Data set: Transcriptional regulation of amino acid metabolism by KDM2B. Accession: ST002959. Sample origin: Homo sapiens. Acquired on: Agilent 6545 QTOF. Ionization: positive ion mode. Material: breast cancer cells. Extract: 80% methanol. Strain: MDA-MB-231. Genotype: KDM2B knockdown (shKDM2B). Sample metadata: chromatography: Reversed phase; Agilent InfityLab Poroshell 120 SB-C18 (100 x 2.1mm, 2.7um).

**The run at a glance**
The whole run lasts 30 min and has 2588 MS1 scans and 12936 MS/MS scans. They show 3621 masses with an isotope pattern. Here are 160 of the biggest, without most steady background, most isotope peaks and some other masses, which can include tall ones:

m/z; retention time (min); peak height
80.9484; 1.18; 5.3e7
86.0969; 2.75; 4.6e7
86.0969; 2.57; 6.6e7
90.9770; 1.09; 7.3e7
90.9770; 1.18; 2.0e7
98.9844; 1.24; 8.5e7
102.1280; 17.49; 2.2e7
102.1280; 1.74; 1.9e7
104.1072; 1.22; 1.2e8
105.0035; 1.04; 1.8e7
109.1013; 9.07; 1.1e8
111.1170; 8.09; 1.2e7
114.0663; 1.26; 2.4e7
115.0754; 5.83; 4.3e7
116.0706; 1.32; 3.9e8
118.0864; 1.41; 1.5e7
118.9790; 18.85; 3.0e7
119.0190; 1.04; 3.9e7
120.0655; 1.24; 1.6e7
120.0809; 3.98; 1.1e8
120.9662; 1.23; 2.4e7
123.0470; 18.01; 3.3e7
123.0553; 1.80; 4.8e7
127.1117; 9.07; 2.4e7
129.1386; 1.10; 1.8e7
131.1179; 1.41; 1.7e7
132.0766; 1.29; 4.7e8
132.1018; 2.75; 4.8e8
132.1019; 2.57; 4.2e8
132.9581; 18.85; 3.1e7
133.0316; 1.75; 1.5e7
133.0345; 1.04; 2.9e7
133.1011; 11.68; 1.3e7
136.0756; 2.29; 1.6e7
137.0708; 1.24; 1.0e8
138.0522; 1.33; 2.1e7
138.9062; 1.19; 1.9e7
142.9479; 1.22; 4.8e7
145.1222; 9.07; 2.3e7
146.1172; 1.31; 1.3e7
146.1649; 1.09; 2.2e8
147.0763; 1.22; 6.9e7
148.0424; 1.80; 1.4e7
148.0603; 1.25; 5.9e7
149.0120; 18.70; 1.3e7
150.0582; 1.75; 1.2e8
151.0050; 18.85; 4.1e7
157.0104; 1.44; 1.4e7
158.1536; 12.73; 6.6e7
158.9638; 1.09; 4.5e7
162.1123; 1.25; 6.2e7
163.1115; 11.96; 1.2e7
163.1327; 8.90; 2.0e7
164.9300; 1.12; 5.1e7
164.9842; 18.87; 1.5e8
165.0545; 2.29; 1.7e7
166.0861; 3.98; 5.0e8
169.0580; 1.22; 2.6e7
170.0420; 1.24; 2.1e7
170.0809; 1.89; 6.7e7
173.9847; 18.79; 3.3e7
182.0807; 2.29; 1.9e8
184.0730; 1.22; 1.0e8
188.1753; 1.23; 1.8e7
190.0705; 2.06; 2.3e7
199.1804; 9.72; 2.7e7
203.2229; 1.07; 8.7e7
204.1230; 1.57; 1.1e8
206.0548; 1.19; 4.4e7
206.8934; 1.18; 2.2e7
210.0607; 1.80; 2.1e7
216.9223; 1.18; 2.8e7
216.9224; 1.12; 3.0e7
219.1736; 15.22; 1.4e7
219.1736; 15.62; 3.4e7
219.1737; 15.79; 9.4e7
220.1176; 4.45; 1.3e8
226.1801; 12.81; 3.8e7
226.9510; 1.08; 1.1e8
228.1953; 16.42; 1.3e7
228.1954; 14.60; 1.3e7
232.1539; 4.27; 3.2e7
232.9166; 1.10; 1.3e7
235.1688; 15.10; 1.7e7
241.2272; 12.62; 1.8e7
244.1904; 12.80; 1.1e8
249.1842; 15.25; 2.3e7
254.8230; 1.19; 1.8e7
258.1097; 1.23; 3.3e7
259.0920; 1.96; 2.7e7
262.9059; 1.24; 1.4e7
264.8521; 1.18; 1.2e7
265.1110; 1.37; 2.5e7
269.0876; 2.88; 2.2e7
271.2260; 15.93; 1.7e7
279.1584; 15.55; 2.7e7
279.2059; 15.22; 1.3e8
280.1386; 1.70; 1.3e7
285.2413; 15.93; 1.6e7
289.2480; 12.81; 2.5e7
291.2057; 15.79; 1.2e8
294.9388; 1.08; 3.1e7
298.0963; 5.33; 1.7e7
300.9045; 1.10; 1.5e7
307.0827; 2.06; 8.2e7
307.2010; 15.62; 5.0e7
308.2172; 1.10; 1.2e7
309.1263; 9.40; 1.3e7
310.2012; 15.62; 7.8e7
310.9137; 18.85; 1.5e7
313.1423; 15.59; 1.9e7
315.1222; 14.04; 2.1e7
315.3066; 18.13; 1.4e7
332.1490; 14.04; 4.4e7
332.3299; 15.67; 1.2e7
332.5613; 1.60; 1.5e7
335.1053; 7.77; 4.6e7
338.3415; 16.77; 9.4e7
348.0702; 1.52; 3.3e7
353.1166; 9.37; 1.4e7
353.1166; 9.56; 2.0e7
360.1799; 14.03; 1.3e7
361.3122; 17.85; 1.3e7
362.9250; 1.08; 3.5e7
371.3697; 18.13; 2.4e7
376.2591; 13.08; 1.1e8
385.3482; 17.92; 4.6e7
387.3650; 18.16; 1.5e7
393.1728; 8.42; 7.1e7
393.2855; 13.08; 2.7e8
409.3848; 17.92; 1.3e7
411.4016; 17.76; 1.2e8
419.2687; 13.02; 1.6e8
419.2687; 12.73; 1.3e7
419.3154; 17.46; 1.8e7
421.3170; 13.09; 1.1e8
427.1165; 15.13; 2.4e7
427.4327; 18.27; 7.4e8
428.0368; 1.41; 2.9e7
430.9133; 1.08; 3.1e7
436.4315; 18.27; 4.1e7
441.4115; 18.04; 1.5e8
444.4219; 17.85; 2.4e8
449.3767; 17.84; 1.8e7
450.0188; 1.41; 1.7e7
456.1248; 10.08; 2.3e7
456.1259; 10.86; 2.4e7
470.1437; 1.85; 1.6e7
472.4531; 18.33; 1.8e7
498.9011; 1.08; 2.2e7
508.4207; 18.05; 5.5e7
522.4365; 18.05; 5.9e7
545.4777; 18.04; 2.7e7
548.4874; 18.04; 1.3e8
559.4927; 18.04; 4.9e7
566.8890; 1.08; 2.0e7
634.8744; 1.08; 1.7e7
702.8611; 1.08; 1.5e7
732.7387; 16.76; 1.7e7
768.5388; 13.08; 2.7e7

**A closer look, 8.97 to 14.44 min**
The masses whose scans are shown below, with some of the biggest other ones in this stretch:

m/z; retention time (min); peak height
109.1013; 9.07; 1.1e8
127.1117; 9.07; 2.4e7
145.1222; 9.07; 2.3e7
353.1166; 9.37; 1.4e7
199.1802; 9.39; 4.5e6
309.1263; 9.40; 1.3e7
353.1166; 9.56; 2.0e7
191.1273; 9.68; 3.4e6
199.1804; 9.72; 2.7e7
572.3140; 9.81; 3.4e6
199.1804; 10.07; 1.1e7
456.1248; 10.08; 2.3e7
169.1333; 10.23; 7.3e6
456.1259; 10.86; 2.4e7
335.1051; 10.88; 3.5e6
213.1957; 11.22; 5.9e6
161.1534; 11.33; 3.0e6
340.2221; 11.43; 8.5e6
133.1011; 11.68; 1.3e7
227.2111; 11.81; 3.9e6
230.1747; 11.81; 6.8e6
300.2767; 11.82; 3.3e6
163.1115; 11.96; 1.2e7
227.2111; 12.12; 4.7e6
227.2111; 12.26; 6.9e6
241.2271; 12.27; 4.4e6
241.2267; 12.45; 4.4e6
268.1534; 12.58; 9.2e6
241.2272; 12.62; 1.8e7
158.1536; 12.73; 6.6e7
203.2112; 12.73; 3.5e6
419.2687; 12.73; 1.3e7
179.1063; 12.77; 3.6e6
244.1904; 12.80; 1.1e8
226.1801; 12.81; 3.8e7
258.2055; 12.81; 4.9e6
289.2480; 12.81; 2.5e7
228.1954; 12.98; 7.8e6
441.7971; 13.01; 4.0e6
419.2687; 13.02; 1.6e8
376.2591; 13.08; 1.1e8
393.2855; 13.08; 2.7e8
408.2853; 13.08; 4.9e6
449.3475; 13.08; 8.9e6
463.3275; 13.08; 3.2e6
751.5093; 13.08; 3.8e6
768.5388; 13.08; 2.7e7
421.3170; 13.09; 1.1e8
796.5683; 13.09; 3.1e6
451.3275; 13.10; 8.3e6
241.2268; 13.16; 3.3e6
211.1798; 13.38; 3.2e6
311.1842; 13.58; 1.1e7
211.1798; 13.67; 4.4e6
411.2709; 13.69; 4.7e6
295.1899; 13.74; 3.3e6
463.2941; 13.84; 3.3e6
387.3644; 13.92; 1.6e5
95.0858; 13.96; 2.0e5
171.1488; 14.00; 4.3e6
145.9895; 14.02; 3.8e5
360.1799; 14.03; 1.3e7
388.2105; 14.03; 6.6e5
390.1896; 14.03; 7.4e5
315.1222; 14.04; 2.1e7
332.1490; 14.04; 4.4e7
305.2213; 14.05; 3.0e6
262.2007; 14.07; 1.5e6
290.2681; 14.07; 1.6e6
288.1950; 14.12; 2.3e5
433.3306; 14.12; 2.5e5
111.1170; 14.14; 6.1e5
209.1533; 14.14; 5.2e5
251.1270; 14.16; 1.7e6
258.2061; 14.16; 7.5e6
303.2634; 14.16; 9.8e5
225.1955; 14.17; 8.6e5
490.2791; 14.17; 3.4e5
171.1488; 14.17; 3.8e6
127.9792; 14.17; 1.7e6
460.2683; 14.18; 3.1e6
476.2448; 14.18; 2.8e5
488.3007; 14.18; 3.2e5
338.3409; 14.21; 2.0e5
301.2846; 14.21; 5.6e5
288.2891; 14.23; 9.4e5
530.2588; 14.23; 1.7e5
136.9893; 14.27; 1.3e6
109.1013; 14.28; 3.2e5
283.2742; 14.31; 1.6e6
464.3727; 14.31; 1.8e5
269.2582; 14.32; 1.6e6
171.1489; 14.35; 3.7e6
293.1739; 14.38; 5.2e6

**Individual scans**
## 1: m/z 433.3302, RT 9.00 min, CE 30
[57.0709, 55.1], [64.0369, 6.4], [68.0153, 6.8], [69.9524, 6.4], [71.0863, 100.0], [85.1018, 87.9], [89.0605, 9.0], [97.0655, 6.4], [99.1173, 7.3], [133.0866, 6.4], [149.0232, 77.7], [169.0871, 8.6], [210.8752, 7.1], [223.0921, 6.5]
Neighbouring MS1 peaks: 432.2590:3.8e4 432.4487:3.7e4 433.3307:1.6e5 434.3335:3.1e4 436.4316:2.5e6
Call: Ion C27H45O4+, likely [M+H]+ of C27H44O4; structure open. (p = 0.90). Class: Benzene and substituted derivatives.
Annotated peaks: 169.0871 = C9H13O3+ | 149.0232 = C8H5O3+ | 99.1173 = C7H15+ | 97.0655 = C6H9O+ | 85.1018 = C6H13+ | 71.0863 = C5H11+ | 57.0709 = C4H9+
Ranked candidates for C27H44O4 [M+H]+: CC(C)CCCCCCCOC(=O)c1ccccc1C(=O)OCCCCCCC(C)C, p=14% | 2-O-decyl 1-O-nonyl benzene-1,2-dicarboxylate, CCCCCCCCCCOC(=O)c1ccccc1C(=O)OCCCCCCCCC, p=9% | other, p=77%

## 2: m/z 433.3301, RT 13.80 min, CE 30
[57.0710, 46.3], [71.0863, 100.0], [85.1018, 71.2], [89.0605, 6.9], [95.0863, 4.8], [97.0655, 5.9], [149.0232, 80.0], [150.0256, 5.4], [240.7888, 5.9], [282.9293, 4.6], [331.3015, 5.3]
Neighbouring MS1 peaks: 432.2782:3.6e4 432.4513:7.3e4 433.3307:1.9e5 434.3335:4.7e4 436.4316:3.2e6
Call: Ion formula C27H45O4+; adduct and structure open. (p = 1.00). Class: Benzene and substituted derivatives.
Annotated peaks: 331.3015 = C23H39O+ loss of C4H6O3 | 149.0232 = C8H5O3+ | 97.0655 = C6H9O+ | 95.0863 = C7H11+ | 85.1018 = C6H13+ | 71.0863 = C5H11+ | 57.0710 = C4H9+

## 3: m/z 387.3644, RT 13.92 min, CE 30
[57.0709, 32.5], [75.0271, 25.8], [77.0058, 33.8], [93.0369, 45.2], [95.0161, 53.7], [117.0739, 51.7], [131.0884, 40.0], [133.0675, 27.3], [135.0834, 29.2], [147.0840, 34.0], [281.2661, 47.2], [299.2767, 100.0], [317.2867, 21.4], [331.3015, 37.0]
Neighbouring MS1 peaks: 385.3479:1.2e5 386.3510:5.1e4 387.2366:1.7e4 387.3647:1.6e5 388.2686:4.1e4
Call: Formula: undetermined. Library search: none.

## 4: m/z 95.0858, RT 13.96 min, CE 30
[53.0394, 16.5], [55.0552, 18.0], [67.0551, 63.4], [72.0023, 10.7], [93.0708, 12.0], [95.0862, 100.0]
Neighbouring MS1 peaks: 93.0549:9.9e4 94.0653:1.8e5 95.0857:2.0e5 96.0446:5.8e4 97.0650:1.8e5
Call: Ion formula C7H11+; adduct and structure open. (p = 1.00).
Annotated peaks: 95.0862 = precursor | 67.0551 = C5H7+ loss of C2H4 | 55.0552 = C4H7+ loss of C3H4 | 53.0394 = C4H5+ loss of C3H6

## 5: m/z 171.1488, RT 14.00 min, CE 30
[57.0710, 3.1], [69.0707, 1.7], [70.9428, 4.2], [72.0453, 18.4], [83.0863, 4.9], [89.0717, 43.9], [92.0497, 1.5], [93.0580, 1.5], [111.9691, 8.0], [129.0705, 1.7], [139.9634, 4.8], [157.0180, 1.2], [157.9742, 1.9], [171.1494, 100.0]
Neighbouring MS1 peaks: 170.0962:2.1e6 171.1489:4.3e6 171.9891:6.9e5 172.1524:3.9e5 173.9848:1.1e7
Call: Ion C9H19N2O+, likely [M+H]+ of C9H18N2O; structure open. (p = 0.96).
Annotated peaks: 171.1494 = precursor | 89.0717 = C3H9N2O+ loss of C6H10 | 83.0863 = C6H11+ loss of C3H8N2O | 72.0453 = C3H6NO+ loss of C6H13N | 57.0710 = C4H9+ loss of C5H10N2O
Ranked candidates for C9H18N2O [M+H]+: 3-Cyclohexyl-1,1-dimethylurea, CN(C)C(=O)NC1CCCCC1, p=34% | other, p=66%

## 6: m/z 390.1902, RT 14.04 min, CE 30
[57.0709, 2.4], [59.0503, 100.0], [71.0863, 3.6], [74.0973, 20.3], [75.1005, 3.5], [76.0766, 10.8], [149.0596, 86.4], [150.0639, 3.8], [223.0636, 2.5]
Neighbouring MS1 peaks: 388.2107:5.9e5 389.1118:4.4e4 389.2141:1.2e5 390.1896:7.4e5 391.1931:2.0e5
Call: Low-mass fragments fit 76.0766 C3H10NO+, 74.0973 C4H12N+. Formula: undetermined. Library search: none.

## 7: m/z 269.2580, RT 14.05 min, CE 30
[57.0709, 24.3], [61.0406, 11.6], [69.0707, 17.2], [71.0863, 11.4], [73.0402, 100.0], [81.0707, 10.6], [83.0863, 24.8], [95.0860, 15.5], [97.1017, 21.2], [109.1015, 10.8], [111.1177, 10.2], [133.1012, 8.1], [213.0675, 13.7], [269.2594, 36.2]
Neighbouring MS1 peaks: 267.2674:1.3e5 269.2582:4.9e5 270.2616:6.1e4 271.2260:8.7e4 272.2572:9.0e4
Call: Ion C16H33N2O+, likely [M+H]+ of C16H32N2O; structure open. (p = 0.80).
Annotated peaks: 269.2594 = precursor | 133.1012 = C10H13+ | 111.1177 = C8H15+ loss of C8H18N2O | 109.1015 = C8H13+ loss of C8H20N2O | 97.1017 = C7H13+ loss of C9H20N2O | 95.0860 = C7H11+ loss of C9H22N2O | 83.0863 = C6H11+ loss of C10H22N2O | 81.0707 = C6H9+ loss of C10H24N2O | 73.0402 = C2H5N2O+ loss of C14H28 | 71.0863 = C5H11+ loss of C11H22N2O | 69.0707 = C5H9+ | 57.0709 = C4H9+

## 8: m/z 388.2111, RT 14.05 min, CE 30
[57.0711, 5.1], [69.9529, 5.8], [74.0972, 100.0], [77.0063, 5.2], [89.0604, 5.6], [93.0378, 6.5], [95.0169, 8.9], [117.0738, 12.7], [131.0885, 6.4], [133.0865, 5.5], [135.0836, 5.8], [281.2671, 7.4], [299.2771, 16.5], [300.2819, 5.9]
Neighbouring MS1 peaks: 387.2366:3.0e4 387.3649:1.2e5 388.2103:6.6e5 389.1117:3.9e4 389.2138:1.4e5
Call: Tentative composition C22H30NO5+. (p = 0.82).
Annotated peaks: 74.0972 = C4H12N+

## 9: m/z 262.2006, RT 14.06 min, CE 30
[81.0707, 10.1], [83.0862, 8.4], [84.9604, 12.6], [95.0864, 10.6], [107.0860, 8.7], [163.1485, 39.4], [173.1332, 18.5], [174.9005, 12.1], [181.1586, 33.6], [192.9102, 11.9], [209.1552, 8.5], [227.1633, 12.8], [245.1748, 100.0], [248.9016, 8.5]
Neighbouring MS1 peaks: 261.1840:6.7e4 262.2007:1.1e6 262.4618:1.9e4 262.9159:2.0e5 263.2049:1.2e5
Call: Ion formula C13H28NO4+; adduct and structure open. (p = 1.00). Class: Fatty Acyls.
Annotated peaks: 245.1748 = C13H25O4+ loss of NH3 | 209.1552 = C13H21O2+ loss of 2 H2O + NH3 | 181.1586 = C12H21O+ | 173.1332 = C13H17+ | 163.1485 = C12H19+ | 107.0860 = C8H11+ | 95.0864 = C7H11+ | 83.0862 = C6H11+ loss of C7H17NO4 | 81.0707 = C6H9+

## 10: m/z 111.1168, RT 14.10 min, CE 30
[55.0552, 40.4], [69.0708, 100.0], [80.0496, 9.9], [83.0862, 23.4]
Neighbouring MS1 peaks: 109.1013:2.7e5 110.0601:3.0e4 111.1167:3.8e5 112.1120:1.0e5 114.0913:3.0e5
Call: Ion formula C8H15+; adduct and structure open. (p = 1.00).
Annotated peaks: 83.0862 = C6H11+ loss of C2H4 | 69.0708 = C5H9+ loss of C3H6 | 55.0552 = C4H7+ loss of C4H8

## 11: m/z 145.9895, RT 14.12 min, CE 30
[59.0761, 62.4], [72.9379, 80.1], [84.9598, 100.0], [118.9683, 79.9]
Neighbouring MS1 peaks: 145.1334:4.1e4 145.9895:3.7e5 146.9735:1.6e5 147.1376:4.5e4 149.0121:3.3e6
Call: Reads as inorganic or metal-containing ion. (p = 0.65)

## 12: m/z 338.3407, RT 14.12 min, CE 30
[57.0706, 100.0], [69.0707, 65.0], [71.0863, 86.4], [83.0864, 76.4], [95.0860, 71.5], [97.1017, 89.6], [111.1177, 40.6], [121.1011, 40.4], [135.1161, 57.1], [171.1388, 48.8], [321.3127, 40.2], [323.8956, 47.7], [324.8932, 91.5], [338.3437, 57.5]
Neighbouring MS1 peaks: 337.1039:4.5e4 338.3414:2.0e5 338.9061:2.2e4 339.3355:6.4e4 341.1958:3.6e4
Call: Tentatively the lipid FA 22:1 amide (C22H43NO, [M+H]+). (p = 0.65).
Annotated peaks: 338.3437 = precursor | 121.1011 = C9H13+ | 111.1177 = C8H15+ | 97.1017 = C7H13+ | 95.0860 = C7H11+ | 83.0864 = C6H11+ | 71.0863 = C5H11+ | 69.0707 = C5H9+ | 57.0706 = C4H9+

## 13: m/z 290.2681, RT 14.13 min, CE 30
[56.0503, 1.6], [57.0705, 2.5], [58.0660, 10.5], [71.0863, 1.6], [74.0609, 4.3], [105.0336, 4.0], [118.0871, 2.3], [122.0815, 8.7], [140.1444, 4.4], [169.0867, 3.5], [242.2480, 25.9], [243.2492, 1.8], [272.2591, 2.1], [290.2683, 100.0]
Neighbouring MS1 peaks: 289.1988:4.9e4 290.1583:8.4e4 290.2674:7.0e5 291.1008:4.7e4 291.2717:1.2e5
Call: Ion formula C16H36NO3+; adduct and structure open. (p = 0.99). Class: Organonitrogen compounds.
Annotated peaks: 290.2683 = precursor | 272.2591 = C16H34NO2+ loss of H2O | 242.2480 = C15H32NO+ loss of CH4O2 | 140.1444 = C9H18N+ | 122.0815 = C4H12NO3+ loss of C12H24 | 118.0871 = C5H12NO2+ loss of C11H24O | 74.0609 = C3H8NO+ | 71.0863 = C5H11+ | 58.0660 = C3H8N+ | 57.0705 = C4H9+ | 56.0503 = C3H6N+

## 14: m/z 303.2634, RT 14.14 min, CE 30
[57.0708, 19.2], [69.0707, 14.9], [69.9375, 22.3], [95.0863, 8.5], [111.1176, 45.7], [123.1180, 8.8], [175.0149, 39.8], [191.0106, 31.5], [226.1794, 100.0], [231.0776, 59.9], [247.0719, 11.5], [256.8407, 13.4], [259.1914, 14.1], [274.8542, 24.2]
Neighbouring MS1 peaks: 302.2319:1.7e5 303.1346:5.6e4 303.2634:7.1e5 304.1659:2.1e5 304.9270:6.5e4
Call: Low-mass fragments fit 111.1176 C8H15+, 95.0863 C7H11+, 69.0707 C5H9+. Formula: undetermined. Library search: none.

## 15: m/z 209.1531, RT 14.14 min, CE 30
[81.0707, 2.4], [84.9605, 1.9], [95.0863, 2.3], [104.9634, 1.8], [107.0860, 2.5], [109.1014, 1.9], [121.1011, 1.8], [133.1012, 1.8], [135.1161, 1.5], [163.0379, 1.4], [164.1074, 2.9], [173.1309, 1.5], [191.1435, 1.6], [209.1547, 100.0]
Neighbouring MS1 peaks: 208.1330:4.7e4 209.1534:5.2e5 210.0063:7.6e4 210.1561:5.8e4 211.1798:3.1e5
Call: Ion formula C13H21O2+; adduct and structure open. (p = 1.00).
Annotated peaks: 209.1547 = precursor | 191.1435 = C13H19O+ loss of H2O | 133.1012 = C10H13+ loss of C3H8O2 | 121.1011 = C9H13+ loss of C4H8O2 | 109.1014 = C8H13+ loss of C5H8O2 | 107.0860 = C8H11+ loss of C5H10O2 | 95.0863 = C7H11+ loss of C6H10O2 | 81.0707 = C6H9+ loss of C7H12O2
Ranked candidates: CC(=O)C=CC12OC1(C)CCCC2(C)C as [M+H]+, p=7% | 2-(6-hydroxy-6-methyloctyl)-2H-furan-5-one, CCC(C)(O)CCCCCC1C=CC(=O)O1 as [M+H-H2O]+, p=6% | other, p=87%

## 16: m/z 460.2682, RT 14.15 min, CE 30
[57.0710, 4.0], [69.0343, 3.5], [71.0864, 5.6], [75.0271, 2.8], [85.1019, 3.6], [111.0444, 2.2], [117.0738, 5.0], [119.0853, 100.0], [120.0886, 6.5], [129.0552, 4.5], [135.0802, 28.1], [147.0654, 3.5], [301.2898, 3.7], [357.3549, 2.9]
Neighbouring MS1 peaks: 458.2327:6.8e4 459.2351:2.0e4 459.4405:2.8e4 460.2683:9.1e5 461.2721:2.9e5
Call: Tentative formulas, best first: C26H38NO6+, score 0.69. If C26H38NO6+: fragments: 135.0802 C9H11O+, 129.0552 C6H9O3+, 119.0853 C9H11+, 71.0864 C5H11+, 57.0710 C4H9+. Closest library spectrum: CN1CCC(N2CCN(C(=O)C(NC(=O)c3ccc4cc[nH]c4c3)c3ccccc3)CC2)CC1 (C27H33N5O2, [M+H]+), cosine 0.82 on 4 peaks; too weak to name it.

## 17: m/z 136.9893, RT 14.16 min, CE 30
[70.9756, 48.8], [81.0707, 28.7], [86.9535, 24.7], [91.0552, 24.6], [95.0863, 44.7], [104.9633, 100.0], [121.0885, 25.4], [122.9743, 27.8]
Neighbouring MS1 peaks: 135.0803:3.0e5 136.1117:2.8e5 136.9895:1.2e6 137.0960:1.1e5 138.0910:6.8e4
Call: Probably not a sample metabolite as such: iron adduct ion, FeC2H9O3+. (p = 0.96)

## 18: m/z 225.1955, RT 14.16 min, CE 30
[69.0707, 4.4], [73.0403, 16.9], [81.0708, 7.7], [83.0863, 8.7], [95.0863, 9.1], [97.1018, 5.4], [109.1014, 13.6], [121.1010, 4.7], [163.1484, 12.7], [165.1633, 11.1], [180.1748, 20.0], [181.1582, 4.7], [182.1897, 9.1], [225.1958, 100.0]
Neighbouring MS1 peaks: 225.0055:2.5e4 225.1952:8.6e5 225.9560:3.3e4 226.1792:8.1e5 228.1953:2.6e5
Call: Tentative composition C13H25N2O+. This spectrum alone may not be enough to confirm it. (p = 0.83).
Annotated peaks: 225.1958 = precursor | 180.1748 = C12H22N+ loss of CH3NO | 163.1484 = C12H19+ loss of CH6N2O | 121.1010 = C9H13+ loss of C4H12N2O | 109.1014 = C8H13+ loss of C5H12N2O | 97.1018 = C7H13+ loss of C6H12N2O | 95.0863 = C7H11+ loss of C6H14N2O | 83.0863 = C6H11+ loss of C7H14N2O | 81.0708 = C6H9+ loss of C7H16N2O | 73.0403 = C2H5N2O+ loss of C11H20 | 69.0707 = C5H9+ loss of C8H16N2O

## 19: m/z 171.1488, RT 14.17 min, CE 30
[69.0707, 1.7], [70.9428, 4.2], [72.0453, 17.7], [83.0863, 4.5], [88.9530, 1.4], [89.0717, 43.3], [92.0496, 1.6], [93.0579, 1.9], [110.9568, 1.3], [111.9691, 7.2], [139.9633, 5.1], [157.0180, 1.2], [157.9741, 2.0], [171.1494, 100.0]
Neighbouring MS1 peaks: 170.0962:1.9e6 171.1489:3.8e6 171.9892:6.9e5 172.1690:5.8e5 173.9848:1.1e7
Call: Ion C9H19N2O+, likely [M+H]+ of C9H18N2O; structure open. (p = 0.97).
Annotated peaks: 171.1494 = precursor | 89.0717 = C3H9N2O+ loss of C6H10 | 83.0863 = C6H11+ loss of C3H8N2O | 72.0453 = C3H6NO+ loss of C6H13N
Ranked candidates for C9H18N2O [M+H]+: 3-Cyclohexyl-1,1-dimethylurea, CN(C)C(=O)NC1CCCCC1, p=34% | other, p=66%

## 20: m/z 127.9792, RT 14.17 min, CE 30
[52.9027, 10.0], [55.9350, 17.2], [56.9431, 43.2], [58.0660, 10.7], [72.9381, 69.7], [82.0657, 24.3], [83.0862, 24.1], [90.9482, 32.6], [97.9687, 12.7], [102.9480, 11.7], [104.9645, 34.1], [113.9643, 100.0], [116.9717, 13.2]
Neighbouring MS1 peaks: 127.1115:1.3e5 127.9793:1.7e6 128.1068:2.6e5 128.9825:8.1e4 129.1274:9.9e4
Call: Reads as inorganic or metal-containing ion. (p = 0.80)

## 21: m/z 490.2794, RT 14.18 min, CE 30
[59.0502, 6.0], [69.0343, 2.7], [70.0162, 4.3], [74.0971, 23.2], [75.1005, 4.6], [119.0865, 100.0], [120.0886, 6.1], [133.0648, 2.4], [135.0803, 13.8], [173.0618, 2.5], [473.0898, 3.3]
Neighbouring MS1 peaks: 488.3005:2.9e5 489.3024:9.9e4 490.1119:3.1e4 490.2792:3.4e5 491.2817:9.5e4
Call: Tentative composition C27H40NO7+. (p = 0.51).
Annotated peaks: 135.0803 = C9H11O+ | 119.0865 = C9H11+ | 59.0502 = C3H7O+

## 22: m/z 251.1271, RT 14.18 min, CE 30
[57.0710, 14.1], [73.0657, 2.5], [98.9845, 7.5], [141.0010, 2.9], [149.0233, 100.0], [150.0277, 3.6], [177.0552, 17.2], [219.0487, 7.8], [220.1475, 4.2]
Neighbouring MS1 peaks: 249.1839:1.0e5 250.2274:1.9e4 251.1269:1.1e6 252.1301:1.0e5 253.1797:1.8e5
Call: Ion C14H19O4+, likely [M+H]+ of C14H18O4; structure open. (p = 0.98). Class: Benzene and substituted derivatives.
Annotated peaks: 177.0552 = C10H9O3+ loss of C4H10O | 149.0233 = C8H5O3+ loss of C6H14O | 57.0710 = C4H9+ loss of C10H10O4
Ranked candidates for C14H18O4 [M+H]+: 2-O-butyl 1-O-ethyl benzene-1,2-dicarboxylate, CCCCOC(=O)c1ccccc1C(=O)OCC, p=7% | 1-O-ethyl 2-O-(2-methylpropyl) benzene-1,2-dicarboxylate, CCOC(=O)c1ccccc1C(=O)OCC(C)C, p=4% | other, p=89%

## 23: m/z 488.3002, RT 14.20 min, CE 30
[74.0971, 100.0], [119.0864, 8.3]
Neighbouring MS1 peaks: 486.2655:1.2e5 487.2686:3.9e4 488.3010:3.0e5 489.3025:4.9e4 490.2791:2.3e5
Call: Tentative composition C28H42NO6+. This scan alone may not settle the call. (p = 0.79).
Annotated peaks: 119.0864 = C9H11+ | 74.0971 = C4H12N+

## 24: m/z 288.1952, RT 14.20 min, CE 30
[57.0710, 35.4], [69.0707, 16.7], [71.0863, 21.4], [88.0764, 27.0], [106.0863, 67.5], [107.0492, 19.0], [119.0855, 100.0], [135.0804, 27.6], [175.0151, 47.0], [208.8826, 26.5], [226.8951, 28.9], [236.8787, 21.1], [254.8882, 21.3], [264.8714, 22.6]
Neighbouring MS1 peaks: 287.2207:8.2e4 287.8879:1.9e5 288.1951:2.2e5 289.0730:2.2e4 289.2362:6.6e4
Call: Ion formula C18H26NO2+; adduct and structure open. (p = 1.00).
Annotated peaks: 135.0804 = C9H11O+ loss of C9H15NO | 119.0855 = C9H11+ loss of C9H15NO2 | 107.0492 = C7H7O+ loss of C11H19NO | 71.0863 = C5H11+ | 69.0707 = C5H9+ | 57.0710 = C4H9+

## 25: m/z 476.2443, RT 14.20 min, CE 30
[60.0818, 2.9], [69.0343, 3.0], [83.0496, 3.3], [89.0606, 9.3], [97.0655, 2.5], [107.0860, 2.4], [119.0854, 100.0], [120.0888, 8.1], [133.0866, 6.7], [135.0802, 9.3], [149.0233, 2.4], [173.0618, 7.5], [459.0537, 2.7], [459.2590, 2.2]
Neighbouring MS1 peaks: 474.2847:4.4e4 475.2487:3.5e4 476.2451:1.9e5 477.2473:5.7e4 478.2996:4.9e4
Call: Low-mass fragments fit 133.0866 C6H13O3+, 119.0854 C9H11+, 89.0606 C4H9O2+. Formula: undetermined. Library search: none.

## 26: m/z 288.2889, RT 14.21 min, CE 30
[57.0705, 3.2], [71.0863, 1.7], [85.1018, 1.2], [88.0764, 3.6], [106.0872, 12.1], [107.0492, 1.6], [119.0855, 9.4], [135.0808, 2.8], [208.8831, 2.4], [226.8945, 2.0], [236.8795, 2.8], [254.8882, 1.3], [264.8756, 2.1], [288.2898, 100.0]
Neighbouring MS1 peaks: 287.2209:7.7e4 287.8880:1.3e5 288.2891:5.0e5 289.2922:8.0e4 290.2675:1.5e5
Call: Ion formula C17H38NO2+; adduct and structure open.

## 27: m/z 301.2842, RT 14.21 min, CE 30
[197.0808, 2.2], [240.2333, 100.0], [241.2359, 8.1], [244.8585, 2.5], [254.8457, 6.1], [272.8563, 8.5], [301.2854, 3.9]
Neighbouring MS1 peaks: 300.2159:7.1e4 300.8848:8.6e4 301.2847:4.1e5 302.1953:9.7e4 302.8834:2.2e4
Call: [M+H]+ of C17H36N2O2; probably lauramidopropyl dimethylamine oxide, CCCCCCCCCCCC(=O)NCCC[N+](C)(C)[O-] or a near isomer. (p = 0.74). Class: Fatty Acyls.
Annotated peaks: 301.2854 = precursor | 240.2333 = C15H30NO+ loss of C2H7NO

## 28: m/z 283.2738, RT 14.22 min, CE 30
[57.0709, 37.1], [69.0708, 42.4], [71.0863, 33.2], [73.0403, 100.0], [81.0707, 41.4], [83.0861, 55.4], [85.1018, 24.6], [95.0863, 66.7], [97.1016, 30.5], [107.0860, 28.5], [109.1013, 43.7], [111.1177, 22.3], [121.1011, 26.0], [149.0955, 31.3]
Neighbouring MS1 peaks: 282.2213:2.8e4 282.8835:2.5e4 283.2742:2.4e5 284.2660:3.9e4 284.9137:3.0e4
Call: Ion C17H35N2O+, likely [M+H]+ of C17H34N2O; structure open. (p = 0.79).
Annotated peaks: 121.1011 = C9H13+ | 111.1177 = C8H15+ loss of C9H20N2O | 109.1013 = C8H13+ loss of C9H22N2O | 107.0860 = C8H11+ | 97.1016 = C7H13+ loss of C10H22N2O | 95.0863 = C7H11+ loss of C10H24N2O | 85.1018 = C6H13+ loss of C11H22N2O | 83.0861 = C6H11+ | 81.0707 = C6H9+ | 73.0403 = C2H5N2O+ | 71.0863 = C5H11+ | 69.0708 = C5H9+ | 57.0709 = C4H9+
Ranked candidates for C17H34N2O [M+H]+: [(Z)-hexadec-7-enyl]urea, CCCCCCCCC=CCCCCCCNC(N)=O, p=46% | other, p=54%

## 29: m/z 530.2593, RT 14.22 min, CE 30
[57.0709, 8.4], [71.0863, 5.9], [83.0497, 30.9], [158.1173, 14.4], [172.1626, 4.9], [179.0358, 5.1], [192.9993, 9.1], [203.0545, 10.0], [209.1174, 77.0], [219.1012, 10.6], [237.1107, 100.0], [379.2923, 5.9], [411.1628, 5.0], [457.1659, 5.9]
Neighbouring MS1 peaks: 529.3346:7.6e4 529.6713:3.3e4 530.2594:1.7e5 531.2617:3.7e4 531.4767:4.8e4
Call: Low-mass fragments fit 83.0497 C5H7O+, 71.0863 C5H11+. Formula: undetermined. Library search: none.

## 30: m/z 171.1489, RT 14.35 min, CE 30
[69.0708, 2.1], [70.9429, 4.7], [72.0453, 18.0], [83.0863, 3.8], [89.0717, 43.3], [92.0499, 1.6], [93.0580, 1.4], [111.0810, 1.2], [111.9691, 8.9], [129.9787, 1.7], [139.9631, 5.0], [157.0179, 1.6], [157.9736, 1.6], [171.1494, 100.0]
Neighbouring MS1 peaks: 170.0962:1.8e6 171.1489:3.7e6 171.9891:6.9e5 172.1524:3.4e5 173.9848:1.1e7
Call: Ion C9H19N2O+, likely [M+H]+ of C9H18N2O; structure open. (p = 0.97).
Annotated peaks: 171.1494 = precursor | 89.0717 = C3H9N2O+ loss of C6H10 | 83.0863 = C6H11+ loss of C3H8N2O | 72.0453 = C3H6NO+ loss of C6H13N | 69.0708 = C5H9+ loss of C4H10N2O
Ranked candidates for C9H18N2O [M+H]+: 3-Cyclohexyl-1,1-dimethylurea, CN(C)C(=O)NC1CCCCC1, p=34% | other, p=66%

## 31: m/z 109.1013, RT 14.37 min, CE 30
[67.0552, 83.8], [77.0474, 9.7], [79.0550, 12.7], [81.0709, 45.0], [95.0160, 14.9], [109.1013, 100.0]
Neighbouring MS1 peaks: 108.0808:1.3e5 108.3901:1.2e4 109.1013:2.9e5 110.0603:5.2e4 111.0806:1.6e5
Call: Ion formula C8H13+; adduct and structure open. (p = 0.95).
Annotated peaks: 109.1013 = precursor | 81.0709 = C6H9+ loss of C2H4 | 79.0550 = C6H7+ loss of C2H6 | 67.0552 = C5H7+ loss of C3H6

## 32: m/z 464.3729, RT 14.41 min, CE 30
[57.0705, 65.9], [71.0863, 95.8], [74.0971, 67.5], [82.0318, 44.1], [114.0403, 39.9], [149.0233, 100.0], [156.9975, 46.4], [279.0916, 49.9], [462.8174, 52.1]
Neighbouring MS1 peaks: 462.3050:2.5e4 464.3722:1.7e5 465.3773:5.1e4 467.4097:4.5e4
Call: Ion formula C28H50NO4+; adduct and structure open. (p = 0.99). Class: Benzene and substituted derivatives.
Annotated peaks: 149.0233 = C8H5O3+ | 71.0863 = C5H11+ | 57.0705 = C4H9+

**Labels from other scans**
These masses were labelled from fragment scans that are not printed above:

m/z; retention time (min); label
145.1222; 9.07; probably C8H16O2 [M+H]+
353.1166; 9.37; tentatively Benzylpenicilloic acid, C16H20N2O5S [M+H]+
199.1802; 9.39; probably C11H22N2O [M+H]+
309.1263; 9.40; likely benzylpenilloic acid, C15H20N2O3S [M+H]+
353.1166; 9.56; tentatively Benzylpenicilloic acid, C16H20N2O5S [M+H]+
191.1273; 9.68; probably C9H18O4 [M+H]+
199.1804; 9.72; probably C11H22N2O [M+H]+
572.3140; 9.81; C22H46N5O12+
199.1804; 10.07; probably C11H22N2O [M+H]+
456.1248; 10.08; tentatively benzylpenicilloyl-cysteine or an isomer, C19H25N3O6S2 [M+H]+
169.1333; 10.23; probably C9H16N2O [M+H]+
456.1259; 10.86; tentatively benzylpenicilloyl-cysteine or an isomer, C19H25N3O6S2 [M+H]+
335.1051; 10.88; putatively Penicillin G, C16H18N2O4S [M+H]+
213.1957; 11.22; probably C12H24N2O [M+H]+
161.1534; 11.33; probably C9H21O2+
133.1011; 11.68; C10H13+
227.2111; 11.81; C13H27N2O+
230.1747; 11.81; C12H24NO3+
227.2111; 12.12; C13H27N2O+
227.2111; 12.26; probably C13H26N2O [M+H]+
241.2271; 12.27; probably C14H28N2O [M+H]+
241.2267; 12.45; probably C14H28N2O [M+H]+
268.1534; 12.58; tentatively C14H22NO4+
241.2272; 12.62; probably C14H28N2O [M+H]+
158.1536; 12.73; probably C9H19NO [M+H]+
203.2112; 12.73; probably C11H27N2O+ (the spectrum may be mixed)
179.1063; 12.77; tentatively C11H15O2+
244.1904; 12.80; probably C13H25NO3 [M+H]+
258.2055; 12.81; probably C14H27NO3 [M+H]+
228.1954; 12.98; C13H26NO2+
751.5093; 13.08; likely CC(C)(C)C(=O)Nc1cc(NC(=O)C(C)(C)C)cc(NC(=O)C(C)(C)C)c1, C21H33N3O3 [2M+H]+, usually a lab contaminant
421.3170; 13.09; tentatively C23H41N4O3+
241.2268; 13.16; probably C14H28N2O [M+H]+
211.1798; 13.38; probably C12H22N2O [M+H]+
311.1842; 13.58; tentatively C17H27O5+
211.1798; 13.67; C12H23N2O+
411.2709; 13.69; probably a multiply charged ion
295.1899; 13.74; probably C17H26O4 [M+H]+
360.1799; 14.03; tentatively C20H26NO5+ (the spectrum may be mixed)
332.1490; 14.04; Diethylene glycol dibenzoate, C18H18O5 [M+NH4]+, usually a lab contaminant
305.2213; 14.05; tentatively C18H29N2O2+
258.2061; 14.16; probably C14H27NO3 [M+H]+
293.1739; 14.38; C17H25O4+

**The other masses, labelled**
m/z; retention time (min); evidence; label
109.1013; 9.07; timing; probably [M+H-2H2O]+ of the molecule that gives 145.1222 (C8H16O2)
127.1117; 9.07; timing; probably [M+H-H2O]+ of the molecule that gives 145.1222 (C8H16O2)
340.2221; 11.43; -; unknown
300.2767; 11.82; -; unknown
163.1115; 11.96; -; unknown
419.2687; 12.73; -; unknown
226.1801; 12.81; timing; probably [M+H-H2O]+ of the molecule that gives 244.1904 (C13H25NO3)
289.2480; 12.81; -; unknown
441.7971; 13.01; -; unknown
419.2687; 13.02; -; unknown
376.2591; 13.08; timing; probably [M+H]+ of the molecule that gives 751.5093 (C21H33N3O3), usually a lab contaminant
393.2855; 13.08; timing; probably [M+NH4]+ of the molecule that gives 751.5093 (C21H33N3O3), usually a lab contaminant
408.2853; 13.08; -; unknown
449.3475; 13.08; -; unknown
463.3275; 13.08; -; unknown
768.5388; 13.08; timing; probably [2M+NH4]+ of the molecule that gives 751.5093 (C21H33N3O3), usually a lab contaminant
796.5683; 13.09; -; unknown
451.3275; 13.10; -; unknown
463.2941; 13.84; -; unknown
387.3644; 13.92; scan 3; unknown
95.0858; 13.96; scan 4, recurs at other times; C7H11+ (perhaps background, or a peak's tail)
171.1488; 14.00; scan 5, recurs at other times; probably C9H18N2O [M+H]+ (perhaps background, or a peak's tail)
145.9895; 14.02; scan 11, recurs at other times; probably an inorganic or metal-containing ion (perhaps background, or a peak's tail)
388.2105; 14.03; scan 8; tentatively C22H30NO5+
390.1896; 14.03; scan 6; unknown
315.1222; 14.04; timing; probably [M+H]+ of the molecule that gives 332.1490 (Diethylene glycol dibenzoate), usually a lab contaminant
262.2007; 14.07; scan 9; C13H28NO4+
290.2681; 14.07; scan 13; C16H36NO3+
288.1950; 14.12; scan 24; C18H26NO2+
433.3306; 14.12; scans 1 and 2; probably C27H44O4 [M+H]+
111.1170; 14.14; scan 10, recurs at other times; C8H15+ (perhaps background, or a peak's tail)
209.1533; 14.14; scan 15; C13H21O2+
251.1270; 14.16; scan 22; probably C14H18O4 [M+H]+
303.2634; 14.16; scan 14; unknown
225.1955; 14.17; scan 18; tentatively C13H25N2O+
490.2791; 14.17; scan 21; tentatively C27H40NO7+
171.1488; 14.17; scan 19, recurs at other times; probably C9H18N2O [M+H]+ (perhaps background, or a peak's tail)
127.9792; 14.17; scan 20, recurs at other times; probably an inorganic or metal-containing ion (perhaps background, or a peak's tail)
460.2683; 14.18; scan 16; unknown
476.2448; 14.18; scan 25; unknown
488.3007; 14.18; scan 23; tentatively C28H42NO6+
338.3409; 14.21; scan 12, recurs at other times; tentatively FA 22:1 amide, C22H43NO [M+H]+, usually a lab contaminant (perhaps background, or a peak's tail)
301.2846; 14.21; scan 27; likely lauramidopropyl dimethylamine oxide or an isomer, C17H36N2O2 [M+H]+, usually a lab contaminant
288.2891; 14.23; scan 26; probably C17H38NO2+
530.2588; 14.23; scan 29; unknown
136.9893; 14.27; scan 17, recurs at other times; probably an iron adduct ion (perhaps background, or a peak's tail)
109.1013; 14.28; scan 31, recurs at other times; C8H13+ (perhaps background, or a peak's tail)
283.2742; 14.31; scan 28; probably C17H34N2O [M+H]+
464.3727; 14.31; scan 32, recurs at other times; C28H50NO4+ (perhaps background, or a peak's tail)
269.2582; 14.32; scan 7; probably C16H32N2O [M+H]+
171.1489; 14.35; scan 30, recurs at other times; probably C9H18N2O [M+H]+ (perhaps background, or a peak's tail)

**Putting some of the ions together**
- At 9.07 min, 3 masses probably come from one molecule, C8H16O2: 145.1222 [M+H]+, 127.1117 [M+H-H2O]+ and 109.1013 [M+H-2H2O]+.
- At 12.80 min, 2 masses probably come from one molecule, C13H25NO3: 244.1904 [M+H]+ and 226.1801 [M+H-H2O]+.
- At 13.08 min, 4 masses probably come from one molecule, likely CC(C)(C)C(=O)Nc1cc(NC(=O)C(C)(C)C)cc(NC(=O)C(C)(C)C)c1 (C21H33N3O3), usually a lab contaminant: 751.5093 [2M+H]+, 376.2591 [M+H]+, 393.2855 [M+NH4]+ and 768.5388 [2M+NH4]+.
- At 14.04 min, 2 masses probably come from one molecule, Diethylene glycol dibenzoate (C18H18O5), usually a lab contaminant: 332.1490 [M+NH4]+ and 315.1222 [M+H]+.